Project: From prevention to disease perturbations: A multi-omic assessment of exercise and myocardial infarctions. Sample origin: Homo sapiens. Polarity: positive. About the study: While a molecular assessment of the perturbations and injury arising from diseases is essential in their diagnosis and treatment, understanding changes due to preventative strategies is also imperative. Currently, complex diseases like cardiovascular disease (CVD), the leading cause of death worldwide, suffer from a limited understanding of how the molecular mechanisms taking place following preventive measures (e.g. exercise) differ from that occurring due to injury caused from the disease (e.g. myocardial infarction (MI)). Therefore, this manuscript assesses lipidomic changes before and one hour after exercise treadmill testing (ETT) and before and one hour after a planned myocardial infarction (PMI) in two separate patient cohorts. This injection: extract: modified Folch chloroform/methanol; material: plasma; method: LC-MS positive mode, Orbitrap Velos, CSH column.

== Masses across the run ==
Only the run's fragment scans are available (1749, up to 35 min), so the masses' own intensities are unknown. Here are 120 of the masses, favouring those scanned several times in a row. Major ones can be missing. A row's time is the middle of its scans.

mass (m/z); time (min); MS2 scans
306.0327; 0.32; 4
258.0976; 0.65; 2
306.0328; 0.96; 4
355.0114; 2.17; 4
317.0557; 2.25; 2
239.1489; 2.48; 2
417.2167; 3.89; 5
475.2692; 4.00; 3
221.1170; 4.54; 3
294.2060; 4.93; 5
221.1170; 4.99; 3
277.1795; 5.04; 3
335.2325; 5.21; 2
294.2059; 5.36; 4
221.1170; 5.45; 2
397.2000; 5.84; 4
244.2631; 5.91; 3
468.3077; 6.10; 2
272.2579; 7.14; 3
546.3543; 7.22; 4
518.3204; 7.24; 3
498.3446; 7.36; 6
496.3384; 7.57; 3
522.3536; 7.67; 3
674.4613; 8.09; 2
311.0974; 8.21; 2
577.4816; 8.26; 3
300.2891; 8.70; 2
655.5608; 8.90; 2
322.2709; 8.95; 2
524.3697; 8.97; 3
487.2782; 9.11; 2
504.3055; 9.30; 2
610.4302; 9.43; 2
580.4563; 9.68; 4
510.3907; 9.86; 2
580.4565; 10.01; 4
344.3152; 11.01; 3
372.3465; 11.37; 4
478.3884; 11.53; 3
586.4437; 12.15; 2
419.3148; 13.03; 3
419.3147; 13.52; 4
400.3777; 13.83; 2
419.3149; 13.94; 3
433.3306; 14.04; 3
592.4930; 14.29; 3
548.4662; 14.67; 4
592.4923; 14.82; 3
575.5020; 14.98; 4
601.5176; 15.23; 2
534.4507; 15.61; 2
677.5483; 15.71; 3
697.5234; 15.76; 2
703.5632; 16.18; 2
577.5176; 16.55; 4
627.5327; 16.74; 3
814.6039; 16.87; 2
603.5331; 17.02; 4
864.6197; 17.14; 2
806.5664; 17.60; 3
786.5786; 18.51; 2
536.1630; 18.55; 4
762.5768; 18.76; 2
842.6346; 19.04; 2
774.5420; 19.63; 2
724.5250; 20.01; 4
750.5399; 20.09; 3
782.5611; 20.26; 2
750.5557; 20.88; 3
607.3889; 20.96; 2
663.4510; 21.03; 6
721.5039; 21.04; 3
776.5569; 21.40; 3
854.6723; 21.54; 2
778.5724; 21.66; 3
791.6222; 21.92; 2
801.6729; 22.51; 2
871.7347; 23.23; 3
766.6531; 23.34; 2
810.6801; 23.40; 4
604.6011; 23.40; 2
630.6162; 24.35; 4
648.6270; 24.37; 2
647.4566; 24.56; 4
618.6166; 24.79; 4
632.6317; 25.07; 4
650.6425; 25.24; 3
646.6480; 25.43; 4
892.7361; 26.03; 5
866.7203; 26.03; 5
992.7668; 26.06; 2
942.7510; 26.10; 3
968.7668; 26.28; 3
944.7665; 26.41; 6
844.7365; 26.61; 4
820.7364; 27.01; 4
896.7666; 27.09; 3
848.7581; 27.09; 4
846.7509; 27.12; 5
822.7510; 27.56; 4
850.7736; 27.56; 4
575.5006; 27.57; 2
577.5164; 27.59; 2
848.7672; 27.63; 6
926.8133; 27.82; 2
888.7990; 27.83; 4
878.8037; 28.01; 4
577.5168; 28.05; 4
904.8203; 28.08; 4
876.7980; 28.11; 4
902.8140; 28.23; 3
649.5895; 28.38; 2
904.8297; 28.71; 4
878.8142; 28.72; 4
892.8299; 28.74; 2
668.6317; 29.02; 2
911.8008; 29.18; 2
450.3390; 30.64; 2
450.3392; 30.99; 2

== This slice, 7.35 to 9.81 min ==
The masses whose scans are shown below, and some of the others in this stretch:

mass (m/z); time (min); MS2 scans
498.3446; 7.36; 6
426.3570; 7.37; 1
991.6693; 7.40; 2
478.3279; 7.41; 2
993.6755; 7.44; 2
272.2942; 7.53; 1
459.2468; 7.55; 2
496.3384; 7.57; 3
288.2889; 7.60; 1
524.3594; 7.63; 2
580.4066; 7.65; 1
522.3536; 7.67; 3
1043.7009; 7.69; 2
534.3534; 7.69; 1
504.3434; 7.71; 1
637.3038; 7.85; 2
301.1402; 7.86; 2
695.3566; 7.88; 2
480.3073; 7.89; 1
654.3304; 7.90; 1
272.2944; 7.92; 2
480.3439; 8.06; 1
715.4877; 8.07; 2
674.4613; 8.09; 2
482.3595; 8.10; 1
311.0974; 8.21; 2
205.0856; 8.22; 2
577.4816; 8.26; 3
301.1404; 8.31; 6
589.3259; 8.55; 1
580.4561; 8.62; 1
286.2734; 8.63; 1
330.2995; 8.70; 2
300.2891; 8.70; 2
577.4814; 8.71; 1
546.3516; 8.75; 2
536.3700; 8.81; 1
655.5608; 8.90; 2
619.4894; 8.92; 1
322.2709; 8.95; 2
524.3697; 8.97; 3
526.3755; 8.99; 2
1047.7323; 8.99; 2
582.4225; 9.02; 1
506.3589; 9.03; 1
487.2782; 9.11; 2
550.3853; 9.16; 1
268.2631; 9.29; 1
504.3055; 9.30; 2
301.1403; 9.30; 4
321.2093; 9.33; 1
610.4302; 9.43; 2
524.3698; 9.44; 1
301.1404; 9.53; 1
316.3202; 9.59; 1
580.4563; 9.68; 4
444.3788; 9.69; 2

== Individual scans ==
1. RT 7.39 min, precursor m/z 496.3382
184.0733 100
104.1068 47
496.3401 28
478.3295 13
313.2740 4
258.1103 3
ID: lysophosphatidylcholine; LPC 16:0; C24H50NO7P; [M+H]+.
Peaks:
- 496.3401 C24H51NO7P+ precursor
- 478.3295 C24H49NO6P+ (H2O lost)
- 313.2740 C19H37O3+
- 184.0733 C5H15NO4P+
- 104.1068 C5H14NO+

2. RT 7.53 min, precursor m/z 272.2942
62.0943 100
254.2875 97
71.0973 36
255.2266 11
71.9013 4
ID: Best ion formula, uncertain: C17H38NO+.

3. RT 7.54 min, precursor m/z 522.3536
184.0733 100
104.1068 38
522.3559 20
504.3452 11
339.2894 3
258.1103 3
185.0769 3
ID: Level 3: LPC 18:1 | C26H52NO7P | [M+H]+. The chain is known only by its carbons and double bonds.
Peaks:
- 522.3559 C26H53NO7P+ precursor
- 504.3452 C26H51NO6P+ (H2O lost)
- 184.0733 C5H15NO4P+
- 104.1068 C5H14NO+

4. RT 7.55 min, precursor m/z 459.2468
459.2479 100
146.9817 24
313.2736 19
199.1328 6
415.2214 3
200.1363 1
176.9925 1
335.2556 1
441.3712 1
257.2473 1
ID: Tentatively C=COP(=O)(O)OCC(O)COC(=O)CCCCCCCCCCCCCCC or a related isomer (C21H41O7P, [M+Na]+). Estimated probability 0.50. Likely class: Glycerophospholipids.
Possible structures for C21H41O7P [M+Na]+ (probability):
- C=COP(=O)(O)OCC(O)COC(=O)CCCCCCCCCCCCCCC, p=0.25
- CCCCCCCCCCCCCCCC(=O)OCC(O)COP1(=O)OCCO1 (in silico), p=0.10
- not listed, p=0.65
Peaks:
- 459.2479 C21H41NaO7P+ precursor
- 415.2214 C19H37NaO6P+ (C2H4O lost)
- 313.2736 C19H37O3+
- 199.1328 C11H19O3+
- 146.9817 C2H5NaO4P+

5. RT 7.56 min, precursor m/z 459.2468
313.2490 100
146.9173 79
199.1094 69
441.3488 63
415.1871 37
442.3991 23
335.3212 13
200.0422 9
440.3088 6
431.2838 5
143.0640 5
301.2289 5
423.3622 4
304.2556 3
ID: Best ion formula, uncertain: C21H41NaO7P+. A better scan would help confirm this.

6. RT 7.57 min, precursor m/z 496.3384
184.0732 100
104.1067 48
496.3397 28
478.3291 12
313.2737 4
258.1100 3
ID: Fragments are those of a lysophosphatidylcholine. Mass fits LPC 16:0, C24H50NO7P, as [M+H]+.
Peaks:
- 496.3397 C24H51NO7P+ precursor
- 478.3291 C24H49NO6P+ (H2O lost)
- 184.0732 C5H15NO4P+
- 104.1067 C5H14NO+

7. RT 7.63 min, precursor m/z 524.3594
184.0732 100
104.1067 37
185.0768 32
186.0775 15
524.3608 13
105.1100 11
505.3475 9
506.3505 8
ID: Best ion formula, uncertain: C26H53NO7P+. What was isolated is the M+2 isotope of that ion. Estimated probability 0.77.

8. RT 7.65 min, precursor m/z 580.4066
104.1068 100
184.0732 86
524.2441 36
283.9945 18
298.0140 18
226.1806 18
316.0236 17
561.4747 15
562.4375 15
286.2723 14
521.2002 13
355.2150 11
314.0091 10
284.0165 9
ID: Best ion formula, uncertain: C28H59N3O7P+. A better scan would help confirm this. Estimated probability 0.72.
Peaks:
- 226.1806 C13H24NO2+
- 184.0732 C5H15NO4P+
- 104.1068 C5H14NO+

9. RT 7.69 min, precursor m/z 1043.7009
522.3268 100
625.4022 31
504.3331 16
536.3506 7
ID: Comes out with scan 3, and together they fit one molecule, C26H52NO7P, as [M+H]+ there and [2M+H]+ here. So this ion is probably C52H105N2O14P2+.

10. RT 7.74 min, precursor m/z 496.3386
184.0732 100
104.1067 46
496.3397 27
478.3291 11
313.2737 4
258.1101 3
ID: [M+H]+ of LPC 16:0, C24H50NO7P (rule-based lipid annotation).
Peaks:
- 496.3397 C24H51NO7P+ precursor
- 478.3291 C24H49NO6P+ (H2O lost)
- 184.0732 C5H15NO4P+
- 104.1067 C5H14NO+

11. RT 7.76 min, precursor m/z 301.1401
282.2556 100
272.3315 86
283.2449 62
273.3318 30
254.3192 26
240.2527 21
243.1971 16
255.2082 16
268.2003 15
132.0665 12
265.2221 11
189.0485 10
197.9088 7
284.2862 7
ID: Best ion formula, uncertain: C16H22NaO4+. This ion alone may not settle the call.

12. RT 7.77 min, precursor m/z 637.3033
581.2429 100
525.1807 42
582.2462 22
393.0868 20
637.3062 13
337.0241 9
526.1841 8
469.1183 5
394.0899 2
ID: Best ion formula, uncertain: C33H51O8P2+. Estimated probability 0.58.
Possible structures for C33H50O8P2 [M+H]+ (probability):
- CC(C)(C)c1ccc(OP2(=O)OCC3(CO2)COP(=O)(Oc2ccc(C(C)(C)C)cc2C(C)(C)C)OC3)c(C(C)(C)C)c1, p=0.47
- not listed, p=0.53
Peaks:
- 637.3062 C33H51O8P2+ precursor
- 581.2429 C29H43O8P2+ (C4H8 lost)
- 525.1807 C25H35O8P2+
- 469.1183 C21H27O8P2+
- 393.0868 C15H23O8P2+
- 337.0241 C11H15O8P2+

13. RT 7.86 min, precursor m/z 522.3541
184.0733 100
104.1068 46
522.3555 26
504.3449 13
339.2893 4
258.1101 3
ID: Level 3: LPC 18:1 | C26H52NO7P | [M+H]+. The chain is known only by its carbons and double bonds.
Peaks:
- 522.3555 C26H53NO7P+ precursor
- 504.3449 C26H51NO6P+ (H2O lost)
- 184.0733 C5H15NO4P+
- 104.1068 C5H14NO+

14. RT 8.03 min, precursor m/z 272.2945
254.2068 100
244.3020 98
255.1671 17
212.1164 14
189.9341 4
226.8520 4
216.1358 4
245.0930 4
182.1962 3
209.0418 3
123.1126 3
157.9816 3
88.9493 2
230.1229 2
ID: Best ion formula, uncertain: C17H38NO+. A better scan would help confirm this.

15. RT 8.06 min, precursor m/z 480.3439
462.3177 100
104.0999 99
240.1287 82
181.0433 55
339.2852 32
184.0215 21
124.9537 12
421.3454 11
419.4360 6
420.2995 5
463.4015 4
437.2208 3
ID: Ion formula C24H51NO6P+; adduct and structure open. A better scan would help confirm this.

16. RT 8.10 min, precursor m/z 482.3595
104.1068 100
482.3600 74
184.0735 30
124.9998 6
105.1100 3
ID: Likely the lipid LPC O-16:0 (C24H52NO6P, [M+H]+). Estimated probability 0.89.
Peaks:
- 482.3600 C24H53NO6P+ precursor
- 184.0735 C5H15NO4P+
- 124.9998 C2H6O4P+
- 104.1068 C5H14NO+

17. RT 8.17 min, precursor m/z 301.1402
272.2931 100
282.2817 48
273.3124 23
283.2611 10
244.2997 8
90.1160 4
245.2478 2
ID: Ion formula C16H22NaO4+; adduct and structure open. This ion alone may not settle the call. Much of the strong signal is not assigned to this ion.

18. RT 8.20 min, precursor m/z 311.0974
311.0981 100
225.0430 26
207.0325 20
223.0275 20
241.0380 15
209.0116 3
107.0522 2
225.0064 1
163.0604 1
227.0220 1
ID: Reads as siloxane background ion. Estimated probability 0.95.

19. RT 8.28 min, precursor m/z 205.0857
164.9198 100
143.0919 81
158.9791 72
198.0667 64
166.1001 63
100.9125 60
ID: Best ion formula, uncertain: C12H13O3+. A better scan would help confirm this.

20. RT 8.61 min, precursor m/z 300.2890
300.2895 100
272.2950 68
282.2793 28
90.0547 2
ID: C18H38NO2+; most likely C18H37NO2 as [M+H]+. No structure assigned. Estimated probability 0.77.
Peaks:
- 300.2895 C18H38NO2+ precursor
- 282.2793 C18H36NO+ (H2O lost)
- 272.2950 C17H38NO+ (CO lost)

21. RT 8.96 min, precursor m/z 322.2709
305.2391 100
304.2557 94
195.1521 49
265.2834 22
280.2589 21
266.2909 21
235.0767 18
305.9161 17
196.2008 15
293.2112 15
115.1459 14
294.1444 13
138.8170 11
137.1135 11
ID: Ion formula C18H37NNaO2+; adduct and structure open. This ion alone may not settle the call.

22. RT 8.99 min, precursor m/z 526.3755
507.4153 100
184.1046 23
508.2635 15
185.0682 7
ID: Best ion formula, uncertain: C26H55NO7P+. What was isolated is the M+2 isotope of that ion.

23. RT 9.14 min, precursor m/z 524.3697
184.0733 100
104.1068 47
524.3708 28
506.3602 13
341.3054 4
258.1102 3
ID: Level 3: LPC 18:0 | C26H54NO7P | [M+H]+.
Peaks:
- 524.3708 C26H55NO7P+ precursor
- 506.3602 C26H53NO6P+ (H2O lost)
- 184.0733 C5H15NO4P+
- 104.1068 C5H14NO+

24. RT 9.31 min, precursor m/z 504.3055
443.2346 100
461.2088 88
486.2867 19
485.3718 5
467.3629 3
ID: Ion formula C23H48NNaO7P+; adduct and structure open. A better scan would help confirm this. Much of the strong signal is not assigned to this ion.

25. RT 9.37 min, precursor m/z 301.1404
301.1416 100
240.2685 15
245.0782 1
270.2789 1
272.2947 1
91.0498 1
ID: Best ion formula, uncertain: C16H22NaO4+.

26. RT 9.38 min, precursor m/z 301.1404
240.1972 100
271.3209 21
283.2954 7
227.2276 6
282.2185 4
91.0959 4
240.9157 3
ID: Ion formula C16H22NaO4+; adduct and structure open. A better scan would help confirm this. Much of the strong signal is not assigned to this ion.

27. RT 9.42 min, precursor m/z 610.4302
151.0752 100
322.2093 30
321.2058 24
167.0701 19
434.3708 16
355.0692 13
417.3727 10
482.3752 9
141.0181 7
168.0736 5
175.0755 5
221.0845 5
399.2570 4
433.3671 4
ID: C34H60NO8+; most likely C34H56O8 as [M+NH4]+. No structure assigned. Estimated probability 0.88.
Possible structures for C34H56O8 [M+NH4]+ (probability):
- Cc1c(OC2OC(C(=O)O)C(O)C(O)C2O)cc2c(c1C)OC(C)(CCCC(C)CCCC(C)CCCC(C)C)CC2 (in silico), p=0.14
- not listed, p=0.86
Peaks:
- 417.3727 C28H49O2+
- 321.2058 C19H29O4+
- 175.0755 C11H11O2+
- 167.0701 C9H11O3+
- 151.0752 C9H11O2+
- 141.0181 C6H5O4+

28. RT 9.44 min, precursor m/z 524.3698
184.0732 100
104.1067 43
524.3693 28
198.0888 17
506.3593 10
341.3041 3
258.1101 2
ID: lysophosphatidylcholine; LPC 18:0; C26H54NO7P; [M+H]+.
Peaks:
- 524.3693 C26H55NO7P+ precursor
- 506.3593 C26H53NO6P+ (H2O lost)
- 198.0888 C6H17NO4P+
- 184.0732 C5H15NO4P+
- 104.1067 C5H14NO+

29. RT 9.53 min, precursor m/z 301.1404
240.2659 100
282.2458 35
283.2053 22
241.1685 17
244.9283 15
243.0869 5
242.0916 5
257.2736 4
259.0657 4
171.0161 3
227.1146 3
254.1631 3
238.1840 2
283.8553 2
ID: Best ion formula, uncertain: C16H22NaO4+. A better scan would help confirm this.

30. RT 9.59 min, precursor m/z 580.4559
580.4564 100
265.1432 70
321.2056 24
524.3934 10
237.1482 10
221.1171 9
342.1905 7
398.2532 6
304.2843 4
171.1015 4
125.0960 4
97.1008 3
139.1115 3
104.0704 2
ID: Best ion formula, uncertain: C34H62NO6+. A better scan would help confirm this. Estimated probability 0.76.
Peaks:
- 580.4564 C34H62NO6+ precursor
- 524.3934 C30H54NO6+ (C4H8 lost)
- 398.2532 C21H36NO6+
- 342.1905 C17H28NO6+
- 321.2056 C19H29O4+
- 304.2843 C17H38NO3+
- 265.1432 C15H21O4+
- 237.1482 C14H21O3+
- 221.1171 C13H17O3+
- 171.1015 C9H15O3+
- 125.0960 C8H13O+
- 97.1008 C7H13+

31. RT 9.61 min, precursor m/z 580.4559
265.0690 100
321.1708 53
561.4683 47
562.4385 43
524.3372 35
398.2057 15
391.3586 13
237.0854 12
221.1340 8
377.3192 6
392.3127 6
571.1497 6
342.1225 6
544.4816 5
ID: Best ion formula, uncertain: C34H62NO6+.

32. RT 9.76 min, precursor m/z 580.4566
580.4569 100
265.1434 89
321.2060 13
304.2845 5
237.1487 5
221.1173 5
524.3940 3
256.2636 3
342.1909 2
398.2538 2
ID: Best ion formula, uncertain: C34H62NO6+. A better scan would help confirm this. Estimated probability 0.58.
Peaks:
- 580.4569 C34H62NO6+ precursor
- 321.2060 C19H29O4+
- 304.2845 C17H38NO3+
- 265.1434 C15H21O4+
- 237.1487 C14H21O3+
- 221.1173 C13H17O3+

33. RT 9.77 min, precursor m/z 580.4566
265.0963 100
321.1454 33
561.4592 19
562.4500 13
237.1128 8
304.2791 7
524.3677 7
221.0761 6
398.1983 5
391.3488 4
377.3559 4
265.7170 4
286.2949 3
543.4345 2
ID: Best ion formula, uncertain: C34H62NO6+. A better scan would help confirm this.

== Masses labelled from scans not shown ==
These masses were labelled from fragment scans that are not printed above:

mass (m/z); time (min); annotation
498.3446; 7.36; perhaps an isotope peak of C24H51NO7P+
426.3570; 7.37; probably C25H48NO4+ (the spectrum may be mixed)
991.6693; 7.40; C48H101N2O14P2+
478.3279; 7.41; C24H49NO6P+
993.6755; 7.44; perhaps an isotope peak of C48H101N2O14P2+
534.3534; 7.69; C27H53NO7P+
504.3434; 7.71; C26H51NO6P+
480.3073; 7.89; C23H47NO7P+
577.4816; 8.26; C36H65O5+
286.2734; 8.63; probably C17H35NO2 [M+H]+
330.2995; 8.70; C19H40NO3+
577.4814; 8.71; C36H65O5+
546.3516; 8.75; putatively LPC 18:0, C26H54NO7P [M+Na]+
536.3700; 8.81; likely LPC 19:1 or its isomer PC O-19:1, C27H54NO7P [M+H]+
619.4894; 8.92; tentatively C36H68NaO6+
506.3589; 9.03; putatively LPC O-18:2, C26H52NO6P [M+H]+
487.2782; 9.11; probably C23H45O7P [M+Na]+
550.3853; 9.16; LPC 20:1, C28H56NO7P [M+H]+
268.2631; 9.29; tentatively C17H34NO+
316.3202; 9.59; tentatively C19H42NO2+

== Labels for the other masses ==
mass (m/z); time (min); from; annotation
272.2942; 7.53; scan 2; tentatively C17H38NO+
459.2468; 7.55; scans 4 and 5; tentatively C=COP(=O)(O)OCC(O)COC(=O)CCCCCCCCCCCCCCC or an isomer, C21H41O7P [M+Na]+
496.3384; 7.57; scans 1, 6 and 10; LPC 16:0, C24H50NO7P [M+H]+
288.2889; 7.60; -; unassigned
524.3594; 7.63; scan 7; perhaps an isotope peak of C26H53NO7P+
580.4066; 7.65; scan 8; tentatively C28H59N3O7P+
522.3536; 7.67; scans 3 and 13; LPC 18:1, C26H52NO7P [M+H]+
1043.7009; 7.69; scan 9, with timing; probably [2M+H]+ of the molecule that gives 522.3536 (LPC 18:1)
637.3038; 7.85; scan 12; tentatively C33H51O8P2+
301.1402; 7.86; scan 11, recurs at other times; tentatively C16H22NaO4+ (perhaps background, or a peak's tail)
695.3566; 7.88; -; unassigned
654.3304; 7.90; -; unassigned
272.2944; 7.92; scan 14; tentatively C17H38NO+
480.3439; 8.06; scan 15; probably C24H51NO6P+
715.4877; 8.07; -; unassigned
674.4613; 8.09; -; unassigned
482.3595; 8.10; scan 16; likely LPC O-16:0, C24H52NO6P [M+H]+
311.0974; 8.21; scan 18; probably a siloxane background ion
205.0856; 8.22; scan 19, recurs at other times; tentatively C12H13O3+ (perhaps background, or a peak's tail)
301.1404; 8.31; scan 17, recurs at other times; probably C16H22NaO4+ (the spectrum may be mixed) (perhaps background, or a peak's tail)
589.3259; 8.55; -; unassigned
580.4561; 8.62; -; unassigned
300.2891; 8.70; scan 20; probably C18H37NO2 [M+H]+
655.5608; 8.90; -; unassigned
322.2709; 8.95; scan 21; probably C18H37NNaO2+
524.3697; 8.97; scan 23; LPC 18:0, C26H54NO7P [M+H]+
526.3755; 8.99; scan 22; perhaps an isotope peak of C26H55NO7P+
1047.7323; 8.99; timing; probably [2M+H]+ of the molecule that gives 524.3697 (LPC 18:0)
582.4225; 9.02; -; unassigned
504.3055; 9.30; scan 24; probably C23H48NNaO7P+ (the spectrum may be mixed)
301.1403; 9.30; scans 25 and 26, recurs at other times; tentatively C16H22NaO4+ (perhaps background, or a peak's tail)
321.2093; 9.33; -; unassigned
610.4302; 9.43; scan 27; probably C34H56O8 [M+NH4]+
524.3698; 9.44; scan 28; LPC 18:0, C26H54NO7P [M+H]+
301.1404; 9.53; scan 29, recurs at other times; tentatively C16H22NaO4+ (perhaps background, or a peak's tail)
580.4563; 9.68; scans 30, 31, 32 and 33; tentatively C34H62NO6+
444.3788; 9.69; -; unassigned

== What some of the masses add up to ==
- At 7.67 min, 2 masses probably come from one molecule, LPC 18:1 (C26H52NO7P): 522.3536 [M+H]+ and 1043.7009 [2M+H]+.
- At 8.97 min, 2 masses probably come from one molecule, LPC 18:0 (C26H54NO7P): 524.3697 [M+H]+ and 1047.7323 [2M+H]+.